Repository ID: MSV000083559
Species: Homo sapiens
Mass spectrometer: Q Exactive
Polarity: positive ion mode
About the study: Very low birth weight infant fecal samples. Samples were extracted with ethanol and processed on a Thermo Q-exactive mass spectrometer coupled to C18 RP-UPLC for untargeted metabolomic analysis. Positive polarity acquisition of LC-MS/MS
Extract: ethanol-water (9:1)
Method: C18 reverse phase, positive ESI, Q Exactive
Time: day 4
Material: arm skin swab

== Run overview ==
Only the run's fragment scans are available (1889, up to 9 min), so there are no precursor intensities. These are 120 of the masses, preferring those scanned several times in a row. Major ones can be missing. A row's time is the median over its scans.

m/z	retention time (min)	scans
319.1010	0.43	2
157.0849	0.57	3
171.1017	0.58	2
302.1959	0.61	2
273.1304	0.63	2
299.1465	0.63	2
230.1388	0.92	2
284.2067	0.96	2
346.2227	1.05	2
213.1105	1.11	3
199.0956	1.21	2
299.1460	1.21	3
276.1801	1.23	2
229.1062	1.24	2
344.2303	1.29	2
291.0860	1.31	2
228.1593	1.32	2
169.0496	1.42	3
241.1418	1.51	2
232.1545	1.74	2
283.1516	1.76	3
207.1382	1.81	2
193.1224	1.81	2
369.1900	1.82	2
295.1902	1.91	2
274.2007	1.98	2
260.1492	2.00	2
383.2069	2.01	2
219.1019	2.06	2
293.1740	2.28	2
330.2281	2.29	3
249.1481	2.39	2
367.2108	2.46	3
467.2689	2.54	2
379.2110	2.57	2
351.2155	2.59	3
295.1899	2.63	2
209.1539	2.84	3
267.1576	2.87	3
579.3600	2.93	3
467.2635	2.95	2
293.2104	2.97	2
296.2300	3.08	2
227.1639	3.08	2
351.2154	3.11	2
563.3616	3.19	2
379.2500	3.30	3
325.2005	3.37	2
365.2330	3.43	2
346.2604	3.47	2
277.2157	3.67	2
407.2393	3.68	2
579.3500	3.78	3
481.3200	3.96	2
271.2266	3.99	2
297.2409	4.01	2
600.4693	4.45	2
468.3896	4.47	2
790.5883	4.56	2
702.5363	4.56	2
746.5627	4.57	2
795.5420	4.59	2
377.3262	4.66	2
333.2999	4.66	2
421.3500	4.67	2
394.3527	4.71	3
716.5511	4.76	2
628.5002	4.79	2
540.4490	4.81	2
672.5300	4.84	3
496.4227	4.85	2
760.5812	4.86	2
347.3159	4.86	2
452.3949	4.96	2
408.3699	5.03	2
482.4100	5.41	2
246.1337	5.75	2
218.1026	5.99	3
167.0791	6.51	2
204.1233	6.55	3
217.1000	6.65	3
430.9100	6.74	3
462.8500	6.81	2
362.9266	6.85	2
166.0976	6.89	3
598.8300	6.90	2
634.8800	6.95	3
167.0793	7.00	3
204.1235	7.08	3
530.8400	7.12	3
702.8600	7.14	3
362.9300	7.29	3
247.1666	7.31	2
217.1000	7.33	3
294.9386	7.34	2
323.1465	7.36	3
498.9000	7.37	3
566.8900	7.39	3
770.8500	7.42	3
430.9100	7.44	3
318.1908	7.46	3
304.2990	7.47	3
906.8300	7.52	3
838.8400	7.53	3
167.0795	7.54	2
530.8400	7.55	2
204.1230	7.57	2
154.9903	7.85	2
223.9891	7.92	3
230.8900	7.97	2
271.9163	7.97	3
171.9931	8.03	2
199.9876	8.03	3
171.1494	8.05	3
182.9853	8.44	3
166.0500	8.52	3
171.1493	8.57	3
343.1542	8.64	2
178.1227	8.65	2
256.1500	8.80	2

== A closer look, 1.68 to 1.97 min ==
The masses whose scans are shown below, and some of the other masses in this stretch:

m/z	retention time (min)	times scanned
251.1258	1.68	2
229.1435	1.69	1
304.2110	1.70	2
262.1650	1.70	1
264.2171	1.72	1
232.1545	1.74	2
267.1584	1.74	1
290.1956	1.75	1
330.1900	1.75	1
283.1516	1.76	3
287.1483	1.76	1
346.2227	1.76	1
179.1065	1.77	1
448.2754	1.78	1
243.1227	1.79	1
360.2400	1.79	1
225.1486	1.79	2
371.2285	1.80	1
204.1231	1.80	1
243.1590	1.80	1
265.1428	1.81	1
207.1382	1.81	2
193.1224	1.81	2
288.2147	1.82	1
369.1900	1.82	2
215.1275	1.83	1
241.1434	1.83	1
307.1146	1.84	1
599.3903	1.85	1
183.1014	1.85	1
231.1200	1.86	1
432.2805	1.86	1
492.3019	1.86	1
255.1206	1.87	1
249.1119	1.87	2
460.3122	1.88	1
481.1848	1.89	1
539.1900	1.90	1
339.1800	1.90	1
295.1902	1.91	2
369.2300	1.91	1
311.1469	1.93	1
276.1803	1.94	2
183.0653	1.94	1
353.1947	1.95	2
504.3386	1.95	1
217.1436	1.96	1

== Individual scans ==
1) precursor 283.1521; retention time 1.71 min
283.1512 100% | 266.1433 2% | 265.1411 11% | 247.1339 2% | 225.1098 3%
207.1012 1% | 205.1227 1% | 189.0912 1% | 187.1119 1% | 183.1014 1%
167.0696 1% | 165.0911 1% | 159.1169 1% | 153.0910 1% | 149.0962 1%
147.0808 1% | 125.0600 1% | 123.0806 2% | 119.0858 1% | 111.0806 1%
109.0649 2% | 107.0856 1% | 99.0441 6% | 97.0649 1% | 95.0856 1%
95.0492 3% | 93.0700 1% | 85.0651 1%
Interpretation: Mass differences fit H2O to 265.1411. By mass alone: 159.1169 C12H15+, 119.0858 C9H11+, 107.0856 C8H11+, 95.0856 C7H11+, 93.0700 C7H9+, 85.0651 C5H9O+. Candidate ion formulas, none certain: C13H24NaO5+ 0.49. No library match.

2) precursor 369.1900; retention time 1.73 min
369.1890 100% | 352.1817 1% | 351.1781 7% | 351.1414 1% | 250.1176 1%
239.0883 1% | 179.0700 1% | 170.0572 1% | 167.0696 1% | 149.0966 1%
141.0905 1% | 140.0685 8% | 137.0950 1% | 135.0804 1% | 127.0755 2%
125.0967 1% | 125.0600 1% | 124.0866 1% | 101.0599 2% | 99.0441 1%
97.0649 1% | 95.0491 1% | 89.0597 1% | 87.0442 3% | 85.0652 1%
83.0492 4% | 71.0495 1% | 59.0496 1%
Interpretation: The ion is C19H29O7+. A better scan would help confirm this. Confidence 0.95.
Fragment ions: 369.1890 C19H29O7+ (precursor); 179.0700 C10H11O3+; 167.0696 C9H11O3+; 149.0966 C10H13O+; 141.0905 C8H13O2+; 135.0804 C9H11O+; 127.0755 C7H11O2+; 125.0600 C7H9O2+; 101.0599 C5H9O2+; 99.0441 C5H7O2+; 97.0649 C6H9O+; 95.0491 C6H7O+; 89.0597 C4H9O2+; 87.0442 C4H7O2+; 85.0652 C5H9O+; 83.0492 C5H7O+; 71.0495 C4H7O+; 59.0496 C3H7O+

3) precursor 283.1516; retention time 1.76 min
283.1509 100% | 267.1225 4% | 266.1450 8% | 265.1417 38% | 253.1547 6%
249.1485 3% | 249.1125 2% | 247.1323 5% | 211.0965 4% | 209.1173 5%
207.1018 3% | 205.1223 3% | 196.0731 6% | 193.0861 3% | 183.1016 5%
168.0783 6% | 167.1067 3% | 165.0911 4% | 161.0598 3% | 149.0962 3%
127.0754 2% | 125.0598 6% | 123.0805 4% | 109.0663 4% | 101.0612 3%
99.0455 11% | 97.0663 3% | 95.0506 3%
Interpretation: C13H24NaO5+; most likely C13H24O5 as [M+Na]+. No structure assigned. Confidence 0.82.
Fragment ions: 283.1509 C13H24NaO5+ (precursor); 265.1417 C13H22NaO4+ (loss of H2O); 209.1173 C12H17O3+; 205.1223 C13H17O2+; 183.1016 C10H15O3+; 167.1067 C10H15O2+; 165.0911 C10H13O2+; 149.0962 C10H13O+; 127.0754 C7H11O2+; 125.0598 C7H9O2+

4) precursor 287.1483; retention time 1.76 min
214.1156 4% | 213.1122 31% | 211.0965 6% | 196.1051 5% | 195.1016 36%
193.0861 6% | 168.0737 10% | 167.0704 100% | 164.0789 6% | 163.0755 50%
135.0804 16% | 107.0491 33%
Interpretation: C14H23O6+; most likely C14H22O6 as [M+H]+. No structure assigned. Confidence 0.87.
Candidates for C14H22O6 [M+H]+, with the chance of each: COc1cc(CCCO)cc(OC)c1OC(CO)CO (14%); other (86%)
Fragment ions: 213.1122 C11H17O4+ (loss of C3H6O2); 211.0965 C11H15O4+ (loss of C3H8O2); 195.1016 C11H15O3+ (loss of C3H8O3); 193.0861 C11H13O3+; 167.0704 C9H11O3+; 135.0804 C9H11O+; 107.0491 C7H7O+

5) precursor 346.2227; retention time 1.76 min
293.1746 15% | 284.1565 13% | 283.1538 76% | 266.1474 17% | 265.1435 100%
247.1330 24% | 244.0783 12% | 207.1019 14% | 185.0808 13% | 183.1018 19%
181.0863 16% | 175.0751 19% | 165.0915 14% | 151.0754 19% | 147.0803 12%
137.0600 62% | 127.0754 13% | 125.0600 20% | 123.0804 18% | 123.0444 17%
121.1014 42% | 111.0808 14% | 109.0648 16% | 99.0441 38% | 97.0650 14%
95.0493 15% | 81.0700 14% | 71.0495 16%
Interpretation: Best ion formula, uncertain: C17H32NO6+. Confidence 0.59.
Fragment ions: 293.1746 C17H25O4+ (loss of 2 H2O + NH3); 283.1538 C15H23O5+; 265.1435 C15H21O4+; 247.1330 C15H19O3+; 185.0808 C9H13O4+; 183.1018 C10H15O3+; 181.0863 C10H13O3+; 175.0751 C11H11O2+; 165.0915 C10H13O2+; 151.0754 C9H11O2+; 147.0803 C10H11O+; 137.0600 C8H9O2+; 127.0754 C7H11O2+; 125.0600 C7H9O2+; 123.0444 C7H7O2+; 121.1014 C9H13+; 111.0808 C7H11O+; 109.0648 C7H9O+; 99.0441 C5H7O2+; 97.0650 C6H9O+; 95.0493 C6H7O+; 81.0700 C6H9+; 71.0495 C4H7O+

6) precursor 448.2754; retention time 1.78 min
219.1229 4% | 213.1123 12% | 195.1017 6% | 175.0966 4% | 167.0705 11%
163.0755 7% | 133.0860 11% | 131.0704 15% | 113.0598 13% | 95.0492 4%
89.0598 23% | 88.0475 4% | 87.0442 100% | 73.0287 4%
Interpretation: Best ion formula, uncertain: C18H42NO11+. Confidence 0.66.
Fragment ions: 219.1229 C10H19O5+; 213.1123 C11H17O4+; 195.1017 C11H15O3+; 175.0966 C8H15O4+; 167.0705 C9H11O3+; 163.0755 C10H11O2+; 133.0860 C6H13O3+; 131.0704 C6H11O3+; 113.0598 C6H9O2+; 95.0492 C6H7O+; 89.0598 C4H9O2+; 87.0442 C4H7O2+; 73.0287 C3H5O2+

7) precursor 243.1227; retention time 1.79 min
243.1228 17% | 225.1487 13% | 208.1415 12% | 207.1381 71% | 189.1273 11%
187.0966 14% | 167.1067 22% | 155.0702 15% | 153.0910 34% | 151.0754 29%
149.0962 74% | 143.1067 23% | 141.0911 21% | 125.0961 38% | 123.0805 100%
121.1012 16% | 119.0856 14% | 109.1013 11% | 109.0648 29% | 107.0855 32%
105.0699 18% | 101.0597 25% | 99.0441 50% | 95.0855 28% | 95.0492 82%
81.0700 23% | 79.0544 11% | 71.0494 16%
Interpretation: C12H19O5+; most likely C12H18O5 as [M+H]+. No structure assigned. Confidence 0.87.
Fragment ions: 243.1228 C12H19O5+ (precursor); 187.0966 C9H15O4+ (loss of C3H4O); 167.1067 C10H15O2+ (loss of C2H4O3); 155.0702 C8H11O3+ (loss of C4H8O2); 153.0910 C9H13O2+ (loss of C3H6O3); 151.0754 C9H11O2+ (loss of C3H8O3); 149.0962 C10H13O+ (loss of C2H6O4); 143.1067 C8H15O2+; 141.0911 C8H13O2+; 121.1012 C9H13+; 119.0856 C9H11+; 109.1013 C8H13+; 109.0648 C7H9O+; 107.0855 C8H11+; 105.0699 C8H9+; 101.0597 C5H9O2+; 99.0441 C5H7O2+; 95.0855 C7H11+; 95.0492 C6H7O+; 81.0700 C6H9+; 79.0544 C6H7+; 71.0494 C4H7O+

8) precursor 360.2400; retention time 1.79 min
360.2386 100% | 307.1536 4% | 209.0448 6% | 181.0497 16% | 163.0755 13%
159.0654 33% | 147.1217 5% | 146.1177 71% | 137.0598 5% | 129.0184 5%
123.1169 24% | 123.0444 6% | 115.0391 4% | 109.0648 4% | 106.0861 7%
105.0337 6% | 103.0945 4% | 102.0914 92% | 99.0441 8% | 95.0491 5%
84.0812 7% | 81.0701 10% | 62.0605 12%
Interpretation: Best ion formula, uncertain: C18H34NO6+. A better scan would help confirm this. Confidence 0.72.
Fragment ions: 360.2386 C18H34NO6+ (precursor); 181.0497 C9H9O4+; 163.0755 C10H11O2+; 159.0654 C7H11O4+; 146.1177 C7H16NO2+; 137.0598 C8H9O2+; 129.0184 C5H5O4+; 123.1169 C9H15+; 123.0444 C7H7O2+; 115.0391 C5H7O3+; 109.0648 C7H9O+; 106.0861 C4H12NO2+; 105.0337 C7H5O+; 102.0914 C5H12NO+; 99.0441 C5H7O2+; 95.0491 C6H7O+; 84.0812 C5H10N+; 81.0701 C6H9+; 62.0605 C2H8NO+

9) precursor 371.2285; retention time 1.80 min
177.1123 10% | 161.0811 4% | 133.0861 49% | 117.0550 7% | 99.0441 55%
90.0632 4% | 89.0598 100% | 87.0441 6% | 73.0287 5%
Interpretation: [M+H]+ of C16H34O9, probably Octaethylene glycol, OCCOCCOCCOCCOCCOCCOCCOCCO. Confidence 0.74. Class: Organooxygen compounds.
Candidates for C16H34O9 [M+H]+, with the chance of each: Octaethylene glycol, OCCOCCOCCOCCOCCOCCOCCOCCO (74%); other (26%)
Fragment ions: 177.1123 C8H17O4+; 161.0811 C7H13O4+; 133.0861 C6H13O3+; 117.0550 C5H9O3+; 99.0441 C5H7O2+; 89.0598 C4H9O2+; 87.0441 C4H7O2+; 73.0287 C3H5O2+

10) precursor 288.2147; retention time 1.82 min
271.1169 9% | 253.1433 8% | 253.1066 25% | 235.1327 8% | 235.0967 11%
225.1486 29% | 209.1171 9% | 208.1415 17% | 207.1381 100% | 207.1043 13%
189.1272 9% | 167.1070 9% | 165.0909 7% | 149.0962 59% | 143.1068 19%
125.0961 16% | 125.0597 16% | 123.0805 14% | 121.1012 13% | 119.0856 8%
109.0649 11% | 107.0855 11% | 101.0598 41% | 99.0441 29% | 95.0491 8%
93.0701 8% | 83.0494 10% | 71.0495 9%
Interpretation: C15H30NO4+; most likely C15H26O4 as [M+NH4]+. No structure assigned. Confidence 0.79.
Fragment ions: 225.1486 C13H21O3+; 207.1381 C13H19O2+; 189.1272 C13H17O+; 149.0962 C10H13O+; 143.1068 C8H15O2+; 125.0597 C7H9O2+; 121.1012 C9H13+; 119.0856 C9H11+; 109.0649 C7H9O+; 107.0855 C8H11+; 101.0598 C5H9O2+; 99.0441 C5H7O2+; 95.0491 C6H7O+; 93.0701 C7H9+; 83.0494 C5H7O+; 71.0495 C4H7O+

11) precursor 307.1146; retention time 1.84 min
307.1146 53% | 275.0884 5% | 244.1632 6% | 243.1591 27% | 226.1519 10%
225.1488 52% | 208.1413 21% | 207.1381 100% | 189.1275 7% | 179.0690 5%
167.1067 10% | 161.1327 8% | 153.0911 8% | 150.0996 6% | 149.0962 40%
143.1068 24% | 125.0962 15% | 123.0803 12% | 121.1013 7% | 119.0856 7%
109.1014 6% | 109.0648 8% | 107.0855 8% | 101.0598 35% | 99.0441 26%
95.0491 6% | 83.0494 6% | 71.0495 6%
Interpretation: C14H20NaO6+; most likely C14H20O6 as [M+Na]+. No structure assigned. Another ion of the same compound would help confirm this. Confidence 0.84.
Fragment ions: 307.1146 C14H20NaO6+ (precursor); 275.0884 C13H16NaO5+ (loss of CH4O); 189.1275 C13H17O+; 179.0690 C8H12NaO3+; 167.1067 C10H15O2+; 161.1327 C12H17+; 153.0911 C9H13O2+; 149.0962 C10H13O+; 143.1068 C8H15O2+; 121.1013 C9H13+; 119.0856 C9H11+; 109.1014 C8H13+; 109.0648 C7H9O+; 107.0855 C8H11+; 101.0598 C5H9O2+; 99.0441 C5H7O2+; 95.0491 C6H7O+; 83.0494 C5H7O+; 71.0495 C4H7O+

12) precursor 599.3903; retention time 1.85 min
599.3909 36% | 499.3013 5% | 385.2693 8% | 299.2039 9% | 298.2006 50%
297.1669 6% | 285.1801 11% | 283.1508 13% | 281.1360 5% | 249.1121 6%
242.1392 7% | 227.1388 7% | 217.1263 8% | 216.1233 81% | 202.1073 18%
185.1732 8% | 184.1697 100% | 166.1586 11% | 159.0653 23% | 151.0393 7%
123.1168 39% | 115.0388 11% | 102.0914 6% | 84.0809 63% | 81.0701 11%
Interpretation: Best ion formula, uncertain: C31H55N2O9+. Confidence 0.67.
Fragment ions: 599.3909 C31H55N2O9+ (precursor); 499.3013 C25H43N2O8+; 385.2693 C20H37N2O5+; 298.2006 C16H28NO4+; 297.1669 C11H25N2O7+; 285.1801 C14H25N2O4+; 283.1508 C10H23N2O7+; 281.1360 C10H21N2O7+; 249.1121 C14H17O4+; 242.1392 C12H20NO4+; 227.1388 C11H19N2O3+; 216.1233 C10H18NO4+; 202.1073 C9H16NO4+; 184.1697 C11H22NO+; 166.1586 C11H20N+; 159.0653 C7H11O4+; 151.0393 C8H7O3+; 123.1168 C9H15+; 115.0388 C5H7O3+; 102.0914 C5H12NO+; 84.0809 C5H10N+; 81.0701 C6H9+

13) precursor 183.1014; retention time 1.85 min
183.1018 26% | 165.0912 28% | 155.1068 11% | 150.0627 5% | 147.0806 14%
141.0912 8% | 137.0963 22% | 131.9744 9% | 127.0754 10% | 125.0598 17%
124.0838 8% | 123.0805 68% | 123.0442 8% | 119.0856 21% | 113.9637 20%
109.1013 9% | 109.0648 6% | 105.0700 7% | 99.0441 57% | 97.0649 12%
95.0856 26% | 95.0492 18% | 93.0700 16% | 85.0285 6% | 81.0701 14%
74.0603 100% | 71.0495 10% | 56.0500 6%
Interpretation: C10H15O3+; most likely C10H14O3 as [M+H]+. No structure assigned. Confidence 0.89.
Fragment ions: 183.1018 C10H15O3+ (precursor); 165.0912 C10H13O2+ (loss of H2O); 155.1068 C9H15O2+ (loss of CO); 147.0806 C10H11O+ (loss of 2 H2O); 141.0912 C8H13O2+ (loss of C2H2O); 137.0963 C9H13O+ (loss of CH2O2); 127.0754 C7H11O2+ (loss of C3H4O); 125.0598 C7H9O2+ (loss of C3H6O); 123.0442 C7H7O2+ (loss of C3H8O); 119.0856 C9H11+ (loss of CH2O2 + H2O); 109.1013 C8H13+ (loss of C2H2O3); 109.0648 C7H9O+ (loss of C3H6O2); 105.0700 C8H9+ (loss of C2H6O3); 99.0441 C5H7O2+ (loss of C5H8O); 97.0649 C6H9O+ (loss of C4H6O2); 95.0856 C7H11+ (loss of C3H4O3); 95.0492 C6H7O+ (loss of C4H8O2); 93.0700 C7H9+ (loss of C3H6O3); 85.0285 C4H5O2+ (loss of C6H10O); 81.0701 C6H9+; 71.0495 C4H7O+

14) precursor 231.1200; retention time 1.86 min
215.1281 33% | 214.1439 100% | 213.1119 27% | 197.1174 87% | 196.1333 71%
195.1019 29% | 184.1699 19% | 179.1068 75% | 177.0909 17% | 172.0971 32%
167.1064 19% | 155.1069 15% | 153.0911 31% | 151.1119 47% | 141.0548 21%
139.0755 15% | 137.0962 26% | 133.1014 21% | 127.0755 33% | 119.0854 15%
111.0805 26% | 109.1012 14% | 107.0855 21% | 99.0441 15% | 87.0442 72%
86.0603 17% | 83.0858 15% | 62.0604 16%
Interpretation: By mass alone: 133.1014 C10H13+, 119.0854 C9H11+, 107.0855 C8H11+, 86.0603 C4H8NO+, 62.0604 C2H8NO+. Formula: undetermined. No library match.

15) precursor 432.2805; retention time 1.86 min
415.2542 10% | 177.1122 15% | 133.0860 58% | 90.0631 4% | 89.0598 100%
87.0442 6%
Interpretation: [M+NH4]+ of C18H38O10, probably Nonaethylene glycol, OCCOCCOCCOCCOCCOCCOCCOCCOCCO. Confidence 0.88. Class: Organooxygen compounds.
Candidates for C18H38O10 [M+NH4]+, with the chance of each: Nonaethylene glycol, OCCOCCOCCOCCOCCOCCOCCOCCOCCO (88%); other (12%)
Fragment ions: 415.2542 C18H39O10+ (loss of NH3); 177.1122 C8H17O4+; 133.0860 C6H13O3+; 89.0598 C4H9O2+; 87.0442 C4H7O2+

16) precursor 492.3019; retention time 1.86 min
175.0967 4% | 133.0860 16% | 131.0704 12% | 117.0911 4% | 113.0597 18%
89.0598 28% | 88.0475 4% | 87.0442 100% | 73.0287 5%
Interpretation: Tentatively OCCOCCOCCOCCOCCOOCCOCCOCCOCCOCCO or a related isomer (C20H42O12, [M+NH4]+). Confidence 0.52. Class: Organooxygen compounds.
Candidates for C20H42O12 [M+NH4]+, with the chance of each: OCCOCCOCCOCCOCCOOCCOCCOCCOCCOCCO (20%); other (80%)
Fragment ions: 175.0967 C8H15O4+; 133.0860 C6H13O3+; 131.0704 C6H11O3+; 117.0911 C6H13O2+; 113.0597 C6H9O2+; 89.0598 C4H9O2+; 87.0442 C4H7O2+; 73.0287 C3H5O2+

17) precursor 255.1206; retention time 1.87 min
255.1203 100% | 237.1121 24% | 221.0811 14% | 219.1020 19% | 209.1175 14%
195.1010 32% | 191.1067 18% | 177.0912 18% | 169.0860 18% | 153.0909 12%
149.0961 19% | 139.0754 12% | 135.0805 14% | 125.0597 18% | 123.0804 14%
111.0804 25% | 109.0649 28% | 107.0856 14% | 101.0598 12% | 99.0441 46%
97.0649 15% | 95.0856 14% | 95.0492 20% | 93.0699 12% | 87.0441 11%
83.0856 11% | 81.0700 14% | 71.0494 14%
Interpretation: Best ion formula, uncertain: C11H20NaO5+. A better scan would help confirm this. Confidence 0.72.
Fragment ions: 255.1203 C11H20NaO5+ (precursor); 195.1010 C11H15O3+; 177.0912 C11H13O2+; 169.0860 C9H13O3+; 153.0909 C9H13O2+; 149.0961 C10H13O+; 139.0754 C8H11O2+; 135.0805 C9H11O+; 125.0597 C7H9O2+; 111.0804 C7H11O+; 109.0649 C7H9O+; 107.0856 C8H11+; 101.0598 C5H9O2+; 99.0441 C5H7O2+; 97.0649 C6H9O+; 95.0856 C7H11+; 95.0492 C6H7O+; 93.0699 C7H9+; 87.0441 C4H7O2+; 83.0856 C6H11+; 81.0700 C6H9+; 71.0494 C4H7O+

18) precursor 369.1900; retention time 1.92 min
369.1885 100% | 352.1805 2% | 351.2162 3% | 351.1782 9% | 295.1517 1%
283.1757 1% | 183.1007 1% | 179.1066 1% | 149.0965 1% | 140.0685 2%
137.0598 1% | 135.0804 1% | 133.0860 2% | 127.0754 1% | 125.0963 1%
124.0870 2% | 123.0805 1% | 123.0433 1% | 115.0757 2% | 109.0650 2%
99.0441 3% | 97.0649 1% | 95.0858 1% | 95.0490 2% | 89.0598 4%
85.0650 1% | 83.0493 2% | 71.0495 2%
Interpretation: Mass differences fit H2O to 351.1782. By mass alone: 149.0965 C10H13O+, 115.0757 C6H11O2+, 95.0858 C7H11+, 89.0598 C4H9O2+, 71.0495 C4H7O+. Formula: undetermined. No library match.

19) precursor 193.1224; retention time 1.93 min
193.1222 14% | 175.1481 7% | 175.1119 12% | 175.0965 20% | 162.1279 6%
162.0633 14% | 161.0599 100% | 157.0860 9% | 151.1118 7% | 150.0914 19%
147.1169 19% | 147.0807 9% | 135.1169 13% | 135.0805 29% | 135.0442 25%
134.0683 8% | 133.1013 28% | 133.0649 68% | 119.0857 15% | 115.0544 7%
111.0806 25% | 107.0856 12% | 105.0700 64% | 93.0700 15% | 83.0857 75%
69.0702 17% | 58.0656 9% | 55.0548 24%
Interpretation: The ion is C12H17O2+. Confidence 0.99.
Fragment ions: 193.1222 C12H17O2+ (precursor); 175.1119 C12H15O+ (loss of H2O); 151.1118 C10H15O+ (loss of C2H2O); 147.1169 C11H15+ (loss of CH2O2); 147.0807 C10H11O+ (loss of C2H6O); 135.1169 C10H15+ (loss of C2H2O2); 135.0805 C9H11O+ (loss of C3H6O); 135.0442 C8H7O2+ (loss of C4H10); 133.1013 C10H13+ (loss of C2H4O2); 133.0649 C9H9O+ (loss of C3H8O); 119.0857 C9H11+ (loss of C3H6O2); 115.0544 C9H7+; 111.0806 C7H11O+ (loss of C5H6O); 107.0856 C8H11+ (loss of C4H6O2); 105.0700 C8H9+ (loss of C4H8O2); 93.0700 C7H9+; 83.0857 C6H11+; 69.0702 C5H9+; 55.0548 C4H7+

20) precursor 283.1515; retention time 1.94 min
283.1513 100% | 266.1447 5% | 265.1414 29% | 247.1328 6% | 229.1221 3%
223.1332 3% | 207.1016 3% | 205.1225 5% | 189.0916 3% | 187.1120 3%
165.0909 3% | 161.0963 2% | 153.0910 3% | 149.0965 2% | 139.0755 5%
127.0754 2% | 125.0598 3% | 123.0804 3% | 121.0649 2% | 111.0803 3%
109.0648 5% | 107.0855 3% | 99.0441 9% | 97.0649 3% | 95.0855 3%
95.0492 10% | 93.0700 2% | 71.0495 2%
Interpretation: C13H24NaO5+; most likely C13H24O5 as [M+Na]+. No structure assigned. A better scan would help confirm this. Confidence 0.78.
Fragment ions: 283.1513 C13H24NaO5+ (precursor); 265.1414 C13H22NaO4+ (loss of H2O); 223.1332 C13H19O3+; 205.1225 C13H17O2+; 187.1120 C13H15O+; 165.0909 C10H13O2+; 161.0963 C11H13O+; 153.0910 C9H13O2+; 149.0965 C10H13O+; 139.0755 C8H11O2+; 127.0754 C7H11O2+; 125.0598 C7H9O2+; 121.0649 C8H9O+; 111.0803 C7H11O+; 109.0648 C7H9O+; 107.0855 C8H11+; 99.0441 C5H7O2+; 97.0649 C6H9O+; 95.0855 C7H11+; 95.0492 C6H7O+; 93.0700 C7H9+; 71.0495 C4H7O+

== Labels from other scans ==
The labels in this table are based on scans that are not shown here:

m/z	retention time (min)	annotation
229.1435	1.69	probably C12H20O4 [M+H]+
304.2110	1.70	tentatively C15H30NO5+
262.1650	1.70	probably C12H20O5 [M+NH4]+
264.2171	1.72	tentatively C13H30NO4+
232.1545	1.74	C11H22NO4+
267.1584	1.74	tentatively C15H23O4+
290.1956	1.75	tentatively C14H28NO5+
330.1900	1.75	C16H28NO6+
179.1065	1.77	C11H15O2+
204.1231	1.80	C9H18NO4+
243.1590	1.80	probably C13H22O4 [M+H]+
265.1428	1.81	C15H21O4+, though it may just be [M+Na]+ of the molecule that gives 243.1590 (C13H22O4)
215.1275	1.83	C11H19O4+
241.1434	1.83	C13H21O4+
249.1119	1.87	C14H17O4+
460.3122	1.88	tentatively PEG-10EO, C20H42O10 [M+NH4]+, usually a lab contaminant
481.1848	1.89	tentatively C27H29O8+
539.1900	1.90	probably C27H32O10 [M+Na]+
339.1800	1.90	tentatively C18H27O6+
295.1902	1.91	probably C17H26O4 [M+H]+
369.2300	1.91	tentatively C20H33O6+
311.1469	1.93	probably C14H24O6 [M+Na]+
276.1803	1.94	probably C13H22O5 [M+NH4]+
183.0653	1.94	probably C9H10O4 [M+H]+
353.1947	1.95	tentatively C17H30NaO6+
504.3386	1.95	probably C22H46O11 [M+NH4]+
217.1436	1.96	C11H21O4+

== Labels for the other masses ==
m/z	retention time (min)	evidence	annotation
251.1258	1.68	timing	probably [M+Na]+ of the molecule that gives 229.1435 (C12H20O4)
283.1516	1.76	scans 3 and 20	probably C13H24O5 [M+Na]+
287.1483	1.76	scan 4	probably C14H22O6 [M+H]+
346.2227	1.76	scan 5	tentatively C17H32NO6+
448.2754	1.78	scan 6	tentatively C18H42NO11+, in a PEG-type series, so probably a contaminant
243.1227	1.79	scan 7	probably C12H18O5 [M+H]+
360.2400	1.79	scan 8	tentatively C18H34NO6+
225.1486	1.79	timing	probably [M+H-H2O]+ of the molecule that gives 243.1590 (C13H22O4)
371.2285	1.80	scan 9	likely Octaethylene glycol, C16H34O9 [M+H]+, usually a lab contaminant
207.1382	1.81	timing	probably [M+H-2H2O]+ of the molecule that gives 243.1590 (C13H22O4)
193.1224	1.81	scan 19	C12H17O2+
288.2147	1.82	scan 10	probably C15H26O4 [M+NH4]+
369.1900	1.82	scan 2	probably C19H29O7+
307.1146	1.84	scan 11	probably C14H20O6 [M+Na]+
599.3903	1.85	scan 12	tentatively C31H55N2O9+
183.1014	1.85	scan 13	probably C10H14O3 [M+H]+
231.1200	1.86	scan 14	unknown
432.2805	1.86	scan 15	likely Nonaethylene glycol, C18H38O10 [M+NH4]+, usually a lab contaminant
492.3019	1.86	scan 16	tentatively OCCOCCOCCOCCOCCOOCCOCCOCCOCCOCCO or an isomer, C20H42O12 [M+NH4]+, usually a lab contaminant
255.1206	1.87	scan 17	tentatively C11H20NaO5+

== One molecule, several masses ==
- At 1.69 min, 2 masses probably come from one molecule, C12H20O4: 229.1435 [M+H]+ and 251.1258 [M+Na]+.
- At 1.80 min, 3 masses probably come from one molecule, C13H22O4: 243.1590 [M+H]+, 225.1486 [M+H-H2O]+ and 207.1382 [M+H-2H2O]+.